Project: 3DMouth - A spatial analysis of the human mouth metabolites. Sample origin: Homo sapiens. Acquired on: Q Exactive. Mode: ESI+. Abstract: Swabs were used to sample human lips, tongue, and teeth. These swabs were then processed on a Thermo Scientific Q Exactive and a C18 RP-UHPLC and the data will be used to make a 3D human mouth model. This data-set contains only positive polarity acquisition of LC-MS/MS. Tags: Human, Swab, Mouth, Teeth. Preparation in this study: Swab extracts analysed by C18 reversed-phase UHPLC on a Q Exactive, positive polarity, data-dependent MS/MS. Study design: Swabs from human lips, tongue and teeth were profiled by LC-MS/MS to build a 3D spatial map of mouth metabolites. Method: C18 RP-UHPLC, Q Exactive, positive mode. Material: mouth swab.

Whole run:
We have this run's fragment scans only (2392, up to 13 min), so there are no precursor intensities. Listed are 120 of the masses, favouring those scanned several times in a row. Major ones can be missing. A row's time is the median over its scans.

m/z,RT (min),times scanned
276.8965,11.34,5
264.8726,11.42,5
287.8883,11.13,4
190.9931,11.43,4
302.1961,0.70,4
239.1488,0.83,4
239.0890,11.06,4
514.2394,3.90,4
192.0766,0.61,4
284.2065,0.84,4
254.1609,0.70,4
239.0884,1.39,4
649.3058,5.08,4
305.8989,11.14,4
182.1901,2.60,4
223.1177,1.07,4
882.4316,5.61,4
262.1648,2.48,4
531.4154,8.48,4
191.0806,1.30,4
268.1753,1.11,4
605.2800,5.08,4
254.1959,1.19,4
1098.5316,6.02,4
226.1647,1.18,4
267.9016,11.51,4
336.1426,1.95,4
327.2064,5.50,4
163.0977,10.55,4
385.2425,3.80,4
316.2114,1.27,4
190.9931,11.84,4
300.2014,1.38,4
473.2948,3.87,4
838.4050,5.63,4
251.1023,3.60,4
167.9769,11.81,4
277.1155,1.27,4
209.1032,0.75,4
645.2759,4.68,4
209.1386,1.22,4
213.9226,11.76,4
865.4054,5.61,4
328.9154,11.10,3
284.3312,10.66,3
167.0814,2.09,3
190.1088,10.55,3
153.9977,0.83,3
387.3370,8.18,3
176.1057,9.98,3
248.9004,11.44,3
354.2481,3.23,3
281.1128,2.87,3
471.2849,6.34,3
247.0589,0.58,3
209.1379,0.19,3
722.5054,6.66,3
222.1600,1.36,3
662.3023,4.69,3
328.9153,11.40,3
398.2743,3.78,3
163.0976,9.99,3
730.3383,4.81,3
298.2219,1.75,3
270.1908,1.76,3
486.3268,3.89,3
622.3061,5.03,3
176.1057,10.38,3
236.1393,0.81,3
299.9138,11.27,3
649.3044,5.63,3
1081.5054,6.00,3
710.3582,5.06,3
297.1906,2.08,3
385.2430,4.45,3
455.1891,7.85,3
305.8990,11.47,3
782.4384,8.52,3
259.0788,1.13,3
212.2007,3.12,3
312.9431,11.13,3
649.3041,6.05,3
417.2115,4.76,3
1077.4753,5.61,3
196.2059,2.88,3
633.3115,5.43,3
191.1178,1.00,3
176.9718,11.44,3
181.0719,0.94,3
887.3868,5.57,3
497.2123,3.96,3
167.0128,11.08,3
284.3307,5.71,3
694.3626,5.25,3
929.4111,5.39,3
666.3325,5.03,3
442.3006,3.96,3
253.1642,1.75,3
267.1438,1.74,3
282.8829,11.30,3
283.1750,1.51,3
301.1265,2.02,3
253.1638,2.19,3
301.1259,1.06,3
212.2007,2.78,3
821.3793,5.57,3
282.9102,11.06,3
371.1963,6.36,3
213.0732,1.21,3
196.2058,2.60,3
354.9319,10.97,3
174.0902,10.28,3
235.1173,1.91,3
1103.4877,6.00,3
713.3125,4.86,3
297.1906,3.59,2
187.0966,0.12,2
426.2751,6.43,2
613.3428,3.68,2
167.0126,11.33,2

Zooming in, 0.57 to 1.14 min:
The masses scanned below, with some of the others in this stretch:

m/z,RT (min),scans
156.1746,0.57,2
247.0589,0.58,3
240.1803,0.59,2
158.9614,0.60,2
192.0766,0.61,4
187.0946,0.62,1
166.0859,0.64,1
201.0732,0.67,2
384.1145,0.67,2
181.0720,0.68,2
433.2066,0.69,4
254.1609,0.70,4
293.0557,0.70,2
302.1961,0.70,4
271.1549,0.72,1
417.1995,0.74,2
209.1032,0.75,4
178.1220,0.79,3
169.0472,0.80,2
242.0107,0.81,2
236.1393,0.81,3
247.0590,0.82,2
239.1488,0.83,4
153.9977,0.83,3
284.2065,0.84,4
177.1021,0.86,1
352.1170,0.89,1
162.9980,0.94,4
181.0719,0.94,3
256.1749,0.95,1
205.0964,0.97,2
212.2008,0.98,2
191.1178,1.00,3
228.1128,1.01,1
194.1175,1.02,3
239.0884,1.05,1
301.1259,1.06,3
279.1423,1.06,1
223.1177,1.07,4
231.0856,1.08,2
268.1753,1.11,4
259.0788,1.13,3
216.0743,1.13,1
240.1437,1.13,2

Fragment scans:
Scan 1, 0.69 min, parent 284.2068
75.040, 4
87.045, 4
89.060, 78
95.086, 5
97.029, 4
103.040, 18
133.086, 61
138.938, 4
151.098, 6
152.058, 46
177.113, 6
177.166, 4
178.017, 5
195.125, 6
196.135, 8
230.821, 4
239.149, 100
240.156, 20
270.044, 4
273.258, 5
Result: Mass differences fit C2H7N to 239.149. Fragments: 239.149 C10H23O6+, 89.060 C4H9O2+. Best ion formula, uncertain: C12H30NO6+. Estimated probability 0.58.
Ranked candidates for C12H26O6 [M+NH4]+:
  3,6,9,12,15-Pentaoxaheptadecan-1-ol, CCOCCOCCOCCOCCOCCO 26%
  none of these 74%

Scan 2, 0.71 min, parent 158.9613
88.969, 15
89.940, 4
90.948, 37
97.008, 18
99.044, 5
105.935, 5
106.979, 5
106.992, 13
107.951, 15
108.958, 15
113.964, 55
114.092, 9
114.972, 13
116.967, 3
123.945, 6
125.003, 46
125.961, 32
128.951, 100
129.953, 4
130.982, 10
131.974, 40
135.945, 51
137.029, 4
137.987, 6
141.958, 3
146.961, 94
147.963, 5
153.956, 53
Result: Reads as salt cluster ion. Estimated probability 0.80.

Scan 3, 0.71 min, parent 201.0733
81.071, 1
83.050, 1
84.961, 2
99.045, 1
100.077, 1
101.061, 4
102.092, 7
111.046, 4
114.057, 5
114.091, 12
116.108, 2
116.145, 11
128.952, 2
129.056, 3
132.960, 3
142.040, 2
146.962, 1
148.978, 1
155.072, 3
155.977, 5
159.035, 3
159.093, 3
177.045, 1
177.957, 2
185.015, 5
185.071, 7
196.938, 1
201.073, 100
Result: Best ion formula, uncertain: C7H14NaO5+. This spectrum alone may not be enough to confirm it.

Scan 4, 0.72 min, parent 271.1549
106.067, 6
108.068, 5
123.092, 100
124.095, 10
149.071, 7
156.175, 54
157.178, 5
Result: Assigned ions: 149.071 C8H9N2O+, 123.092 C7H11N2+. Best ion formula, uncertain: C15H19N4O+. Estimated probability 0.70.
Ranked candidates for C15H18N4O [M+H]+:
  1,3-bis(5-amino-2-methylphenyl)urea, Cc1ccc(N)cc1NC(=O)Nc1cc(N)ccc1C 45%
  1,3-bis(3-amino-4-methylphenyl)urea, Cc1ccc(NC(=O)Nc2ccc(C)c(N)c2)cc1N 5%
  1,3-bis(3-amino-2-methylphenyl)urea, Cc1c(N)cccc1NC(=O)Nc1cccc(N)c1C 3%
  none of these 47%

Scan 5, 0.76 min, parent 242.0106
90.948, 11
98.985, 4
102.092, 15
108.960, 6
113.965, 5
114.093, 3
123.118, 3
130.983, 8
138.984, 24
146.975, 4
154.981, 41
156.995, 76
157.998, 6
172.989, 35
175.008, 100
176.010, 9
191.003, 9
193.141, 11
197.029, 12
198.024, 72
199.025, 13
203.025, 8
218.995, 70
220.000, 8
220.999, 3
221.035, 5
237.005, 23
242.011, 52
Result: Reads as iron adduct ion (FeC8H12NO4+). Estimated probability 0.91.

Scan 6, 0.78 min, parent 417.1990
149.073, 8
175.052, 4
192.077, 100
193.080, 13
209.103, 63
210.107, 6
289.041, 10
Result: Best ion formula, uncertain: C18H25N8O4+. This ion alone may not settle the call. Estimated probability 0.82.

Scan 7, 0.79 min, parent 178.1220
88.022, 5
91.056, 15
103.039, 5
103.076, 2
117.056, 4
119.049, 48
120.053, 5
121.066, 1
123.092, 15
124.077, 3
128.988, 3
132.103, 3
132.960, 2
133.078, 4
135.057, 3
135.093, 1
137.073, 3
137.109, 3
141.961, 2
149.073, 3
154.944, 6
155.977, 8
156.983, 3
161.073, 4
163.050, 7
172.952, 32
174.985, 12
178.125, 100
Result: Mass differences fit C3H9N to 119.049. Small ions: 123.092 C7H11N2+. Formula: undetermined. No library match.

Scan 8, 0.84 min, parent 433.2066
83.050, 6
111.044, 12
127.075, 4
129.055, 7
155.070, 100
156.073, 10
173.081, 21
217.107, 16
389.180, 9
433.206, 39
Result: Assigned product ions: 217.107 C10H17O5+, 173.081 C8H13O4+, 111.044 C6H7O2+. Tentatively 1,4,7,14,17,20-hexaoxacyclohexacosane-8,13,21,26-tetrone, O=C1CCCCC(=O)OCCOCCOC(=O)CCCCC(=O)OCCOCCO1 (C20H32O10, [M+H]+). Estimated probability 0.67. Class: Carboxylic acids and derivatives.
Ranked candidates for C20H32O10 [M+H]+:
  1,4,7,14,17,20-hexaoxacyclohexacosane-8,13,21,26-tetrone, O=C1CCCCC(=O)OCCOCCOC(=O)CCCCC(=O)OCCOCCO1 67%
  none of these 33%

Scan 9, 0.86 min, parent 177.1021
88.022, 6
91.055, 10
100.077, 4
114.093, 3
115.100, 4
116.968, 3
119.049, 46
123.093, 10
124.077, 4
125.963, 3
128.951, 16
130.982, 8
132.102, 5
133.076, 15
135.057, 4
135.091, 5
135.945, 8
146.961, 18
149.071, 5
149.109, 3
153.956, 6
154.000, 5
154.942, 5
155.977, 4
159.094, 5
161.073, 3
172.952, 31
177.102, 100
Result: Mass differences fit C2H4 to 149.071, C2H2O to 135.091. Best ion formula, uncertain: C10H13N2O+. A better scan would help confirm this.

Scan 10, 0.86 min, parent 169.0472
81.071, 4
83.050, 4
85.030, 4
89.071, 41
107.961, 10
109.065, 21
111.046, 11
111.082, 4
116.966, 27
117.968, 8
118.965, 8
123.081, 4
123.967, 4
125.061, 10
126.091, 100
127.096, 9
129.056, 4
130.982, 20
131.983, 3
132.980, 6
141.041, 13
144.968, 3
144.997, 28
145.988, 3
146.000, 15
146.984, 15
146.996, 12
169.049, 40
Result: Best ion formula, uncertain: C6H10NaO4+. A better scan would help confirm this. Some main peaks are unassigned, so the spectrum may be mixed.

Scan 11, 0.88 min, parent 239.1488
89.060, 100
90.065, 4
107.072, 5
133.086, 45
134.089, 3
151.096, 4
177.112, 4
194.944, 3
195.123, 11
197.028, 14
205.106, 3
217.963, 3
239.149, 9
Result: Fragments: 195.123 C8H19O5+, 177.112 C8H17O4+, 151.096 C6H15O4+, 107.072 C4H11O3+, 89.060 C4H9O2+. [M+H]+ of C10H22O6, probably pentaethylene glycol, OCCOCCOCCOCCOCCO. Estimated probability 0.88.
Ranked candidates for C10H22O6 [M+H]+:
  pentaethylene glycol, OCCOCCOCCOCCOCCO 88%
  none of these 12%

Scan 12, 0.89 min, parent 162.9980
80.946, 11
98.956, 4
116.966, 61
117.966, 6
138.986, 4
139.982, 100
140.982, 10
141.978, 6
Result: Reads as inorganic or metal-containing ion. Estimated probability 0.80.

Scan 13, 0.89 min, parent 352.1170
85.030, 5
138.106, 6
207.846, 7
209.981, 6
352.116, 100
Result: Best ion formula, uncertain: C16H19KN5O2+. This ion alone may not settle the call.

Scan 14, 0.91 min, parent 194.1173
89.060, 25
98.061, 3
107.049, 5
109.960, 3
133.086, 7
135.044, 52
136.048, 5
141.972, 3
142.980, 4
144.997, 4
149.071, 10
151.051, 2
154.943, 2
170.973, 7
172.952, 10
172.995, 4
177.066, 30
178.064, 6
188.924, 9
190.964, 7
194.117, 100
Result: Mass differences fit C3H9N to 135.044. Assigned ions: 135.044 C8H7O2+, 107.049 C7H7O+, 98.061 C5H8NO+. Composition C11H16NO2+; not identified further.

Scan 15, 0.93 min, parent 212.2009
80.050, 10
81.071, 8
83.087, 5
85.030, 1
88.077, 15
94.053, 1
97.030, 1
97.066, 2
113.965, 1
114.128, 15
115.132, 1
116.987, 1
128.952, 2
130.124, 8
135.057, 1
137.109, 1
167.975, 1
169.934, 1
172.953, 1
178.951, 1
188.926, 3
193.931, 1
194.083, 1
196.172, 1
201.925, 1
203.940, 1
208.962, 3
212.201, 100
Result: Assigned product ions: 130.124 C7H16NO+, 114.128 C7H16N+, 88.077 C4H10NO+, 83.087 C6H11+, 81.071 C6H9+, 80.050 C5H6N+. C13H26NO+; most likely C13H25NO as [M+H]+. No structure assigned. Estimated probability 0.83.

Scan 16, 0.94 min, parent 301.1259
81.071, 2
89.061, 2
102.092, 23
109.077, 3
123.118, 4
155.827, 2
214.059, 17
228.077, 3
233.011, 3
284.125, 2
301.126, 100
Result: C13H18N4NaO3+; most likely C13H18N4O3 as [M+Na]+. No structure assigned. This ion alone may not settle the call. Estimated probability 0.71.

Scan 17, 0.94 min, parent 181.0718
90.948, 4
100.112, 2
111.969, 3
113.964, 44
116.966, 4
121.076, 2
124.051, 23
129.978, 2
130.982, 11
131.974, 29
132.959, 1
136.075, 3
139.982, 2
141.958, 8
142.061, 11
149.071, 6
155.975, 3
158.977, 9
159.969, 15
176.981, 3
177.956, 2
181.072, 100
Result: Assigned ions: 142.061 C5H8N3O2+, 124.051 C5H6N3O+. Composition C7H9N4O2+; not identified further.

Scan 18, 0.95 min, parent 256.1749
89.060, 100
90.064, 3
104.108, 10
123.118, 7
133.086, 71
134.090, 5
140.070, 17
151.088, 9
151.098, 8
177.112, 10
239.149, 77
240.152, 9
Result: Mass differences fit NH3 to 239.149. Assigned ions: 239.149 C10H23O6+, 177.112 C8H17O4+, 123.118 C9H15+, 89.060 C4H9O2+. [M+NH4]+ of C10H22O6, probably pentaethylene glycol, OCCOCCOCCOCCOCCO. Estimated probability 0.89. Class: Organooxygen compounds.
Ranked candidates for C10H22O6 [M+NH4]+:
  pentaethylene glycol, OCCOCCOCCOCCOCCO 89%
  none of these 11%

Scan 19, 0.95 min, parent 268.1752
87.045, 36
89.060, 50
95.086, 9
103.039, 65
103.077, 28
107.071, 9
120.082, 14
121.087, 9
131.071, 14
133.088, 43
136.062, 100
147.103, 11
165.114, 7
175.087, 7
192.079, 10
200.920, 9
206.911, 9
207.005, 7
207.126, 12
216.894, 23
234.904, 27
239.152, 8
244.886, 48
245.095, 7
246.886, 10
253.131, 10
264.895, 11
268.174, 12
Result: Assigned ions: 136.062 C4H10NO4+, 103.039 C4H7O3+. Best ion formula, uncertain: C11H26NO6+. Estimated probability 0.51.

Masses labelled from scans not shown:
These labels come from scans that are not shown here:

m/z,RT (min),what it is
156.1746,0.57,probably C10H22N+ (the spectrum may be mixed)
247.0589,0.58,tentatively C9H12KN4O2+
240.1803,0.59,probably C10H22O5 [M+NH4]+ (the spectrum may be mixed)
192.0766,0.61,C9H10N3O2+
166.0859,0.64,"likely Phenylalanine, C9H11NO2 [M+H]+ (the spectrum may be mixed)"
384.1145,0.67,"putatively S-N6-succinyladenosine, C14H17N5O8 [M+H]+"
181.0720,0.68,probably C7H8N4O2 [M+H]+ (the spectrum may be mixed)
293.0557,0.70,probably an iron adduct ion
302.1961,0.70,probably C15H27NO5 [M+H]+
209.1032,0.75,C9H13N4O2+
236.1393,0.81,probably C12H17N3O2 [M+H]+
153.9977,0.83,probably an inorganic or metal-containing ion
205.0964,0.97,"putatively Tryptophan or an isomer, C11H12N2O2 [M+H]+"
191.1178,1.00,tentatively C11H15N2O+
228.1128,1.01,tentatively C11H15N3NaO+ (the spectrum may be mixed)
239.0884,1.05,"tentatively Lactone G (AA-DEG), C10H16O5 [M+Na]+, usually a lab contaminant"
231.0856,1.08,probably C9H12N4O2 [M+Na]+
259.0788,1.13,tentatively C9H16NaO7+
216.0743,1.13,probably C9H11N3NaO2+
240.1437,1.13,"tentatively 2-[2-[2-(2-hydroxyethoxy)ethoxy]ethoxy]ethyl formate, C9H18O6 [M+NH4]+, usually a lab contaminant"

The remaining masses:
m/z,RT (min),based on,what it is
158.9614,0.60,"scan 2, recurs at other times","probably a salt cluster ion (perhaps background, or a peak's tail)"
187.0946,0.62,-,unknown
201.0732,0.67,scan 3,tentatively C7H14NaO5+
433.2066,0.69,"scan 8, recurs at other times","tentatively 1,4,7,14,17,20-hexaoxacyclohexacosane-8,13,21,26-tetrone, C20H32O10 [M+H]+, usually a lab contaminant (perhaps background, or a peak's tail)"
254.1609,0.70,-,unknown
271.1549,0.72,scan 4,tentatively C15H19N4O+
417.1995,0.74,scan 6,tentatively C18H25N8O4+
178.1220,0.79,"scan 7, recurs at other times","unknown (perhaps background, or a peak's tail)"
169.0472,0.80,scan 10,tentatively C6H10NaO4+ (the spectrum may be mixed)
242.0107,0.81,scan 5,probably an iron adduct ion
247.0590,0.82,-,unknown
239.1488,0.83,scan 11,"likely pentaethylene glycol, C10H22O6 [M+H]+, usually a lab contaminant"
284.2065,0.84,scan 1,tentatively C12H30NO6+
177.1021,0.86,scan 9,tentatively C10H13N2O+
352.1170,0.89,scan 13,tentatively C16H19KN5O2+
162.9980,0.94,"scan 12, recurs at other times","probably an inorganic or metal-containing ion (perhaps background, or a peak's tail)"
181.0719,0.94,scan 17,probably C7H9N4O2+
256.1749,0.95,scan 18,"likely pentaethylene glycol, C10H22O6 [M+NH4]+, usually a lab contaminant"
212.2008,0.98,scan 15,probably C13H25NO [M+H]+
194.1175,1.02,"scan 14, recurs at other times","probably C11H16NO2+ (perhaps background, or a peak's tail)"
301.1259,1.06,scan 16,probably C13H18N4O3 [M+Na]+
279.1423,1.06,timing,probably [M+H]+ of the molecule that gives 301.1259 (C13H18N4O3)
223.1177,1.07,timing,"probably [M+H]+ of the molecule that gives 240.1437 (C9H18O6), usually a lab contaminant"
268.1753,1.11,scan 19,tentatively C11H26NO6+

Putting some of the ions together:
- At 1.06 min, 2 masses probably come from one molecule, C13H18N4O3: 301.1259 [M+Na]+ and 279.1423 [M+H]+.
- At 1.13 min, 2 masses probably come from one molecule, tentatively 2-[2-[2-(2-hydroxyethoxy)ethoxy]ethoxy]ethyl formate (C9H18O6), usually a lab contaminant: 240.1437 [M+NH4]+ and 223.1177 [M+H]+.